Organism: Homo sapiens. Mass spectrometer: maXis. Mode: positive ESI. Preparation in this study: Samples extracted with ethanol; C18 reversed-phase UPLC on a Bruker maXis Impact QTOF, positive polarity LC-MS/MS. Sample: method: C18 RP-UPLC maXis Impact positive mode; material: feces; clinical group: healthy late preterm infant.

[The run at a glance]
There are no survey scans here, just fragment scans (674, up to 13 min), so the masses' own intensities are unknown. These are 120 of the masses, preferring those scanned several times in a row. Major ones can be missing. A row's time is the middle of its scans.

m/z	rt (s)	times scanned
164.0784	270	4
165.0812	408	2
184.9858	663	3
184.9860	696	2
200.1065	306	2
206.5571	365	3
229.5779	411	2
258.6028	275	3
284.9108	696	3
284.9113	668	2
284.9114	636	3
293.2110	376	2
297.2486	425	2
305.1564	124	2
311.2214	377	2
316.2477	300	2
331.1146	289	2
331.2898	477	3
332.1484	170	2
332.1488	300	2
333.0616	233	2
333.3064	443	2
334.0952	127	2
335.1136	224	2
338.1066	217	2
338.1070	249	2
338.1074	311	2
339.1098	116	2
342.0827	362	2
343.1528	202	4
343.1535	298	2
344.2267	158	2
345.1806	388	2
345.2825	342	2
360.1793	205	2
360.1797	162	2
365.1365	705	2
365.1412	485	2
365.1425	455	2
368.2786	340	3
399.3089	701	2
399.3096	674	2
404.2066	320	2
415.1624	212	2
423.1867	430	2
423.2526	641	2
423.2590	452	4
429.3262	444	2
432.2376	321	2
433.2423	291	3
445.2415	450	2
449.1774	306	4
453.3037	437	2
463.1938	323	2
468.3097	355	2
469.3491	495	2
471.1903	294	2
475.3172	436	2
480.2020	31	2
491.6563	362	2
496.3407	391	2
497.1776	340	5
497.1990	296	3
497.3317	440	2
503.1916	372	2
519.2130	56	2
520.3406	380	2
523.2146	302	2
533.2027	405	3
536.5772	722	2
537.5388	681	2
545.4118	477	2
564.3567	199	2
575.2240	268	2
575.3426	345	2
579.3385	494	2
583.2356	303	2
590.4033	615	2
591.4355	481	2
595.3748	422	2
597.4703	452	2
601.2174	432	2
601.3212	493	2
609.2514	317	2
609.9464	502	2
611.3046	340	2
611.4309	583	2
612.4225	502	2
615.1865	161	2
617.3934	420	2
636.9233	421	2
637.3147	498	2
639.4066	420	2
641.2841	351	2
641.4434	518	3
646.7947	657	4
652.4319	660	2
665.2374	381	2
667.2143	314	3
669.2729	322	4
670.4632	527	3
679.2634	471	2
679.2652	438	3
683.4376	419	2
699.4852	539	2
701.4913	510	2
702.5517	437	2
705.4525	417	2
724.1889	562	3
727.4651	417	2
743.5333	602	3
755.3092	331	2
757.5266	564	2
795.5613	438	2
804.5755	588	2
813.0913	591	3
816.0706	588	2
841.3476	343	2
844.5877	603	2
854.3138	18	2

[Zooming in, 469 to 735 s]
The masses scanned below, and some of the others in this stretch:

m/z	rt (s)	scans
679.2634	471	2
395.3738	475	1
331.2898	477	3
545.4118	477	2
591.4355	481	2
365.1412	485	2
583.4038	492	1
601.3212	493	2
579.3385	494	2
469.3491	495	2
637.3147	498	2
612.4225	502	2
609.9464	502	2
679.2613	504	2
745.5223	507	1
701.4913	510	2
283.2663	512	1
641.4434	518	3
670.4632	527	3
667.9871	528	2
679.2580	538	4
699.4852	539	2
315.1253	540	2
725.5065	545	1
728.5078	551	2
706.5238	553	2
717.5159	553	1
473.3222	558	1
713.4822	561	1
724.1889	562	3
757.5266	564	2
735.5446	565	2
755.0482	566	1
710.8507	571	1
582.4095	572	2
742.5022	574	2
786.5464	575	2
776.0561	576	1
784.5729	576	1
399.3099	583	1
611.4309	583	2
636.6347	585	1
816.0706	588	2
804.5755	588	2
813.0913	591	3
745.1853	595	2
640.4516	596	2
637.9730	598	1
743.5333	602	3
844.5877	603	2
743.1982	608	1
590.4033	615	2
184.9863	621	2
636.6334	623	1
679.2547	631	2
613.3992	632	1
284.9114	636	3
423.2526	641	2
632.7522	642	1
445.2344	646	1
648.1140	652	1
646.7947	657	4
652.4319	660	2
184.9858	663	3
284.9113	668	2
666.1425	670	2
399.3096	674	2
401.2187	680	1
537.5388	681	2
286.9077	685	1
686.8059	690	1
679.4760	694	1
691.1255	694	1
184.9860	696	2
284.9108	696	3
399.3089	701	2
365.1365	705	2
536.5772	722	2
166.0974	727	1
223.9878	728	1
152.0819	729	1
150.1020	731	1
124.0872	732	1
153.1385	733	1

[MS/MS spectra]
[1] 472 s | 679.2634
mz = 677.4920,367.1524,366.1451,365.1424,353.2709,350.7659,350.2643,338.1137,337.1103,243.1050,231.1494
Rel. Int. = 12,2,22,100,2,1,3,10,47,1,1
Tentative formulas, best first: C33H43O15+, score 0.28.

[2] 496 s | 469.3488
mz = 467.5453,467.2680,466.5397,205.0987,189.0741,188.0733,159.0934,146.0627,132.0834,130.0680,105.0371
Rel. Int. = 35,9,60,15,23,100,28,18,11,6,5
Best ion formula, uncertain: C29H45N2O3+. This scan alone may not settle the call. Much of the strong signal is not assigned to this ion.

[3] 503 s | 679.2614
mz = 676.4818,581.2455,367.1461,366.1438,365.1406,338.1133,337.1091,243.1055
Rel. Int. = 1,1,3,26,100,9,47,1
Tentative formulas, best first: C33H43O15+, score 0.41.

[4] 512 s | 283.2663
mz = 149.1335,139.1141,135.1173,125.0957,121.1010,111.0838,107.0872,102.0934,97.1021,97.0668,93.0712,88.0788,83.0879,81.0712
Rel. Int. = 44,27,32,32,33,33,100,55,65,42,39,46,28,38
Composition C18H35O2+; not identified further. Estimated probability 0.98.

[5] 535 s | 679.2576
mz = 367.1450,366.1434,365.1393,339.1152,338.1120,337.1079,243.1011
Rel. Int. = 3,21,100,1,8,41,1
Tentative formulas, best first: C33H43O15+, score 0.35; C31H44NaO15+, score 0.08.

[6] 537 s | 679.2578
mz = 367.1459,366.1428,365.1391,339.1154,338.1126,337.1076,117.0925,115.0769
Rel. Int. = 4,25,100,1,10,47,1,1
Tentative formulas, best first: C33H43O15+, score 0.34; C31H44NaO15+, score 0.10.

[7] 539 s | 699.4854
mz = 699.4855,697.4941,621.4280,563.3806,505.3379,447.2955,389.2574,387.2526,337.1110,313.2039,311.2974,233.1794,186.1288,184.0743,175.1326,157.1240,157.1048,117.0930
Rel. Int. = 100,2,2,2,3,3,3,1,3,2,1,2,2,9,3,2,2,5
Low-mass fragments fit 157.1240 C9H17O2+.

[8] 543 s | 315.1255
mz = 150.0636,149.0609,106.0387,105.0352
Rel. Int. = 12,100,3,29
Likely Diethylene glycol dibenzoate, O=C(OCCOCCOC(=O)c1ccccc1)c1ccccc1 or a close isomer (C18H18O5, [M+H]+). Estimated probability 0.89.
Candidates for C18H18O5 [M+H]+, with the chance of each:
Diethylene glycol dibenzoate, O=C(OCCOCCOC(=O)c1ccccc1)c1ccccc1, p=0.45
something else, p=0.55

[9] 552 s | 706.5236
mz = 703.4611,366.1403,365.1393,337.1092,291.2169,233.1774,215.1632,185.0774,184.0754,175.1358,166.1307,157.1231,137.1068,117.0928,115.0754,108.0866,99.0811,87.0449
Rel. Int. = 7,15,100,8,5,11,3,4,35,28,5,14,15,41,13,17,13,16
Low-mass fragments fit 117.0928 C6H13O2+, 87.0449 C4H7O2+.

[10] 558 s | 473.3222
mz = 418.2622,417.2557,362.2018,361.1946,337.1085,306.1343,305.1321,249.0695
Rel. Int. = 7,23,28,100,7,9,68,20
Likely formula C29H45O3P ([M+H]+, ion C29H46O3P+). Estimated probability 0.82. Likely class: Benzene and substituted derivatives. This scan alone may not settle the call.
Candidates for C29H45O3P [M+H]+, with the chance of each:
CC(C)(C)c1ccc(OP(C)(=O)Oc2ccc(C(C)(C)C)cc2C(C)(C)C)c(C(C)(C)C)c1, p=0.20
bis(2,4-ditert-butylphenyl) methyl phosphite, COP(Oc1ccc(C(C)(C)C)cc1C(C)(C)C)Oc1ccc(C(C)(C)C)cc1C(C)(C)C, p=0.11
Cc1cc(C(C)(C)C)c(OP(O)Oc2ccc(C(C)(C)C)cc2C(C)(C)C)c(C(C)(C)C)c1, p=0.09
something else, p=0.60

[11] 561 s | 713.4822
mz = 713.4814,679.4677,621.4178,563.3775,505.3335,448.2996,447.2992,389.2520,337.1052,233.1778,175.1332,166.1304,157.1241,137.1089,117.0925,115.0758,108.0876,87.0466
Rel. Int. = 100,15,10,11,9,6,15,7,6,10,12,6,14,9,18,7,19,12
Low-mass fragments fit 157.1241 C9H17O2+, 137.1089 C8H13N2+.

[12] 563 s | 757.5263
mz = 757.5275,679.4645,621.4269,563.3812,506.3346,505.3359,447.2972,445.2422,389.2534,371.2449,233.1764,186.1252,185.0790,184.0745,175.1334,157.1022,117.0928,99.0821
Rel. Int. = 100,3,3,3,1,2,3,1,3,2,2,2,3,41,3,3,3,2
Best ion formula, uncertain: C42H75N2NaO6P+. Another ion of the same compound would help confirm this. Estimated probability 0.88.

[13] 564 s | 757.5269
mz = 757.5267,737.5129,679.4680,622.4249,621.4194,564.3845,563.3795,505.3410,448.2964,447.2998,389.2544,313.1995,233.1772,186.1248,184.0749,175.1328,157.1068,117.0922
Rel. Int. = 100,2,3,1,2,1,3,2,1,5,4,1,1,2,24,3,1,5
Best ion formula, uncertain: C42H75N2NaO6P+. Another ion of the same compound would help confirm this. Estimated probability 0.88.

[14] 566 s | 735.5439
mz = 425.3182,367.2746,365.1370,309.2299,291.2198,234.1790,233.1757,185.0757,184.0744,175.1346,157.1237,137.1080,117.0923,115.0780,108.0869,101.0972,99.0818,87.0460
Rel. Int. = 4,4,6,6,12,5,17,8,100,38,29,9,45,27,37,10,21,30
Composition C42H76N2O6P+; not identified further. Estimated probability 0.90.

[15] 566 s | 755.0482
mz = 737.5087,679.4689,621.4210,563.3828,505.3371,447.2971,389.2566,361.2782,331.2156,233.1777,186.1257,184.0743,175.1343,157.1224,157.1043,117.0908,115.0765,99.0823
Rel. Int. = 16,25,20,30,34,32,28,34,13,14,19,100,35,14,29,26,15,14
Low-mass fragments fit 99.0823 C6H11O+.

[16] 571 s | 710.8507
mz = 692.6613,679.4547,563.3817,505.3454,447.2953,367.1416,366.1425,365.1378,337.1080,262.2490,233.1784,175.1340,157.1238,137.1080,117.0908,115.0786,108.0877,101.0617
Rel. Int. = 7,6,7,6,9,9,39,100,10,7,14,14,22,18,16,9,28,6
Low-mass fragments fit 137.1080 C8H13N2+, 101.0617 C5H9O2+.

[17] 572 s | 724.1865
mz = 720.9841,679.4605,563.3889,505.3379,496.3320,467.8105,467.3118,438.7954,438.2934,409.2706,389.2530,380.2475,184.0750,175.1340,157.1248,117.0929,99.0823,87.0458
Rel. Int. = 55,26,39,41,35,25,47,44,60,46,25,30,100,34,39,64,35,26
Low-mass fragments fit 117.0929 C6H13O2+, 99.0823 C6H11O+, 87.0458 C4H7O2+.

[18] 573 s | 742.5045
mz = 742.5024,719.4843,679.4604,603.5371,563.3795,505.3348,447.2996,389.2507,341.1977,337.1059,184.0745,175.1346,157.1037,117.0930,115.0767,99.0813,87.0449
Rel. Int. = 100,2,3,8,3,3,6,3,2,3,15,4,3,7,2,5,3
Low-mass fragments fit 117.0930 C6H13O2+, 87.0449 C4H7O2+.

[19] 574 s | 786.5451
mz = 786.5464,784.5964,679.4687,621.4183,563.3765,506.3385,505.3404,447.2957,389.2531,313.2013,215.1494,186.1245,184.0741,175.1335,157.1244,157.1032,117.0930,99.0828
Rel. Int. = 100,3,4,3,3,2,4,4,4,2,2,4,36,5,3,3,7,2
Best ion formula, uncertain: C44H78NNaO7P+. Another ion of the same compound would help confirm this. Estimated probability 0.74.

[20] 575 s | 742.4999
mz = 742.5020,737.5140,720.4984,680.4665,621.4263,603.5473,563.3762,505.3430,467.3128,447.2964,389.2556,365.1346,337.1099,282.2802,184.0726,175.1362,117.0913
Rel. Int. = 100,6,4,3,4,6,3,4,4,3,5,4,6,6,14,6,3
Tentative formulas, best first: C38H74NNaO9P+, score 0.11.

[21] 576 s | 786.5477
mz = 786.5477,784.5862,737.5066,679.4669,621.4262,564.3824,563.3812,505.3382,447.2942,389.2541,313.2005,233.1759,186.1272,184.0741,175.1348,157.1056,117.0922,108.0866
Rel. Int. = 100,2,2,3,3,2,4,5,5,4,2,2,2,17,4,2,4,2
Best ion formula, uncertain: C44H78NNaO7P+. Another ion of the same compound would help confirm this. Estimated probability 0.72.

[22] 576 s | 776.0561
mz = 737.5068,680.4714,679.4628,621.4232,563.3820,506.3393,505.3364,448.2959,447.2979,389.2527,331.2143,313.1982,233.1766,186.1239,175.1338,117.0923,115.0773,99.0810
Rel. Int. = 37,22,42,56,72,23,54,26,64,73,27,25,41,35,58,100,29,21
Low-mass fragments fit 115.0773 C6H11O2+.

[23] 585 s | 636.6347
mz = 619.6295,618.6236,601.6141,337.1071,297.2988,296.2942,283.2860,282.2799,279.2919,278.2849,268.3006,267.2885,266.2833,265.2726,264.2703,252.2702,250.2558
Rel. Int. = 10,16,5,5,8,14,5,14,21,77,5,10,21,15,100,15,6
Likely formula C41H81NO3 ([M+H]+, ion C41H82NO3+). Estimated probability 0.95. Likely class: Sphingolipids.

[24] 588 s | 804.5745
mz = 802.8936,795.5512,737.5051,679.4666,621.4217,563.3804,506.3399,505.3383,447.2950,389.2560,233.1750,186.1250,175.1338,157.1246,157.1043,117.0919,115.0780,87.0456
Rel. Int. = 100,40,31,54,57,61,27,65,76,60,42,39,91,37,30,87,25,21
Low-mass fragments fit 87.0456 C4H7O2+.

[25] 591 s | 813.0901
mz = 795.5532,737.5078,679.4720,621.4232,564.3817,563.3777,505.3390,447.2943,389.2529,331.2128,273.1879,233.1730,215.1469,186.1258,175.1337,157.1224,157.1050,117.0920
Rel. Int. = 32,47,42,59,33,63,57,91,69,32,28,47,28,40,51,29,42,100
Unknown.

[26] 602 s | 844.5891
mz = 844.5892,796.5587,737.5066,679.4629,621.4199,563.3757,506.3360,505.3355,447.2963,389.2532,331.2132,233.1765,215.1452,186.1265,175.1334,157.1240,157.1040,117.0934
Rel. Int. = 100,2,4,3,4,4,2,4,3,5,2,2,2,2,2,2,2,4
Low-mass fragments fit 157.1240 C9H17O2+.

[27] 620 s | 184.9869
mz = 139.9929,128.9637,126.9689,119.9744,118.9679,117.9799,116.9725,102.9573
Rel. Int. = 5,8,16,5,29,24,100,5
Reads as inorganic or metal-containing ion. Estimated probability 0.80.

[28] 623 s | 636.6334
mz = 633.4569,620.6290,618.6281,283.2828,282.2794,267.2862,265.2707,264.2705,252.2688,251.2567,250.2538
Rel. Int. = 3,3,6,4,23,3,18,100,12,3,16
Level 3: Cer 18:1;O2/23:0 | C41H81NO3 | [M+H]+.

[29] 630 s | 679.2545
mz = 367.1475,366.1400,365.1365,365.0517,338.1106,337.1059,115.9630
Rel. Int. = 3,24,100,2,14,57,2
Tentative formulas, best first: C40H39O10+, score 0.16.

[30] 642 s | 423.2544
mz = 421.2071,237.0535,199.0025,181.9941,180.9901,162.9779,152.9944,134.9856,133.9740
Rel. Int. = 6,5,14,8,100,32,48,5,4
Tentatively dibutyl 2-dibutoxyphosphorylbutanedioate, CCCCOC(=O)CC(C(=O)OCCCC)P(=O)(OCCCC)OCCCC (C20H39O7P, [M+H]+). This scan alone may not settle the call. Estimated probability 0.54.
Candidates for C20H39O7P [M+H]+, with the chance of each:
dibutyl 2-dibutoxyphosphorylbutanedioate, CCCCOC(=O)CC(C(=O)OCCCC)P(=O)(OCCCC)OCCCC, p=0.54
something else, p=0.46

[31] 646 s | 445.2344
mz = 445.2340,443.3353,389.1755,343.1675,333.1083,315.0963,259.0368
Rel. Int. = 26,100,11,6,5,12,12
Best ion formula, uncertain: C20H39NaO7P+. Much of the strong signal is not assigned to this ion.

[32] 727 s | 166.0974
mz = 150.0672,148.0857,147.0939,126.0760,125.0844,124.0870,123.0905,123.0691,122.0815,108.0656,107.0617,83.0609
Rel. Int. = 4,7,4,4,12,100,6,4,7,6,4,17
Likely formula C8H11N3O ([M+H]+, ion C8H12N3O+). Estimated probability 0.91. Likely class: Organonitrogen compounds.
Candidates for C8H11N3O [M+H]+, with the chance of each:
N-(4,6-dimethylpyrimidin-2-yl)acetamide, CC(=O)Nc1nc(C)cc(C)n1, p=0.05
N-(2,5-dimethylpyrimidin-4-yl)acetamide, CC(=O)Nc1nc(C)ncc1C (in silico), p=0.05
something else, p=0.90

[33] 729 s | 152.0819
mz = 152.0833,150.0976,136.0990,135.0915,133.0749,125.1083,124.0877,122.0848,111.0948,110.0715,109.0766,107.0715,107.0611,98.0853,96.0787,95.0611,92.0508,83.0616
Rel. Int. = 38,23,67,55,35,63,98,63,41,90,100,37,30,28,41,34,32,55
Fragments: 124.0877 C6H10N3+, 109.0766 C6H9N2+. Composition C7H10N3O+; not identified further. Estimated probability 0.91.

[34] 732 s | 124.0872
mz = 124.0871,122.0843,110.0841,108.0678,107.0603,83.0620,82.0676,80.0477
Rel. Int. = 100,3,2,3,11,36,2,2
Peaks explained: 107.0603 C6H7N2+, 83.0620 C4H7N2+, 80.0477 C5H6N+. Composition C6H10N3+; not identified further. Estimated probability 1.00. Likely class: Diazines.

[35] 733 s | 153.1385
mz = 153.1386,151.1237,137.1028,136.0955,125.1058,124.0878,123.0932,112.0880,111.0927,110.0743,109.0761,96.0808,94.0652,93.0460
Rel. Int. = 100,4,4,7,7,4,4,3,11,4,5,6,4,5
Composition C9H17N2+; not identified further. Estimated probability 0.98.

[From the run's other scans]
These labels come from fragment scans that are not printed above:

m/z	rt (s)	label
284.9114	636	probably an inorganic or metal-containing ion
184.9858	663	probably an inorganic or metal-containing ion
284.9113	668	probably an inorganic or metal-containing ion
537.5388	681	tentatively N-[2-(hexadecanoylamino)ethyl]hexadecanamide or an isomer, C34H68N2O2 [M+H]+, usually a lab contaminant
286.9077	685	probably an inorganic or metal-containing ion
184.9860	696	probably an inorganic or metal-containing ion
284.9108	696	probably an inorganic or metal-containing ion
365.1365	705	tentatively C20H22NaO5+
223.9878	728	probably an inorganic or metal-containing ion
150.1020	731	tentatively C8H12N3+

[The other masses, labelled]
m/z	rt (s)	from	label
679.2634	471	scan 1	unknown
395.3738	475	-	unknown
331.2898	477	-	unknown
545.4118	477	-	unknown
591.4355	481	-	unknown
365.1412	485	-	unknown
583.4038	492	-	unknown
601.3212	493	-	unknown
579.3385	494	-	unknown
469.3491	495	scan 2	tentatively C29H45N2O3+ (the spectrum may be mixed)
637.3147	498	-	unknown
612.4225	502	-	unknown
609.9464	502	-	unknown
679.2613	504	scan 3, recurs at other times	unknown (perhaps background, or a peak's tail)
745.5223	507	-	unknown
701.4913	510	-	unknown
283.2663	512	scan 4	C18H35O2+
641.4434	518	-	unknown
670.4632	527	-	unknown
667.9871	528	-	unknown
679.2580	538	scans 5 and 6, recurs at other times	unknown (perhaps background, or a peak's tail)
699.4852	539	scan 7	unknown
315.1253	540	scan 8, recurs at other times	likely Diethylene glycol dibenzoate or an isomer, C18H18O5 [M+H]+, usually a lab contaminant (perhaps background, or a peak's tail)
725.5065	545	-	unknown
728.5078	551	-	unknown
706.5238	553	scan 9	unknown
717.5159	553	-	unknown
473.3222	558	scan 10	probably C29H45O3P [M+H]+
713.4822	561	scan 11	unknown
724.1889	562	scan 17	unknown
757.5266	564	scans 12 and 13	tentatively C42H75N2NaO6P+
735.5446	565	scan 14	C42H76N2O6P+
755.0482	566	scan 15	unknown
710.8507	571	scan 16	unknown
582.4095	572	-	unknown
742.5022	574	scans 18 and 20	unknown
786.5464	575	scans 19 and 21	tentatively C44H78NNaO7P+
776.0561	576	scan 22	unknown
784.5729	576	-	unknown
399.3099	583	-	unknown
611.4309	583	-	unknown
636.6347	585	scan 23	probably C41H81NO3 [M+H]+
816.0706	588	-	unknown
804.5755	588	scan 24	unknown
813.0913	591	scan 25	unknown
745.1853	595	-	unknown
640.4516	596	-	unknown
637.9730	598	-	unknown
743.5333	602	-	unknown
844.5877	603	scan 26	unknown
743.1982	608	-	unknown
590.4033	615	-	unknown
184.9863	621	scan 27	probably an inorganic or metal-containing ion
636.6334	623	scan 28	Cer 18:1;O2/23:0, C41H81NO3 [M+H]+
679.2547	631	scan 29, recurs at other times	unknown (perhaps background, or a peak's tail)
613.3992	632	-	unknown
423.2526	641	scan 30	tentatively dibutyl 2-dibutoxyphosphorylbutanedioate, C20H39O7P [M+H]+, usually a lab contaminant
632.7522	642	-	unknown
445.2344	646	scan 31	tentatively C20H39NaO7P+ (the spectrum may be mixed)
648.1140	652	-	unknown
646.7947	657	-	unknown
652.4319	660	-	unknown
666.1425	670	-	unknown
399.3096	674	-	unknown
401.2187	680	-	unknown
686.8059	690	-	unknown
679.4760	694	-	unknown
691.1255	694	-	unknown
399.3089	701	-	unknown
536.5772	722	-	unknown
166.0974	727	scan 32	probably C8H11N3O [M+H]+
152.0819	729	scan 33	C7H10N3O+
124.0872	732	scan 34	C6H10N3+
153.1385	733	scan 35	C9H17N2+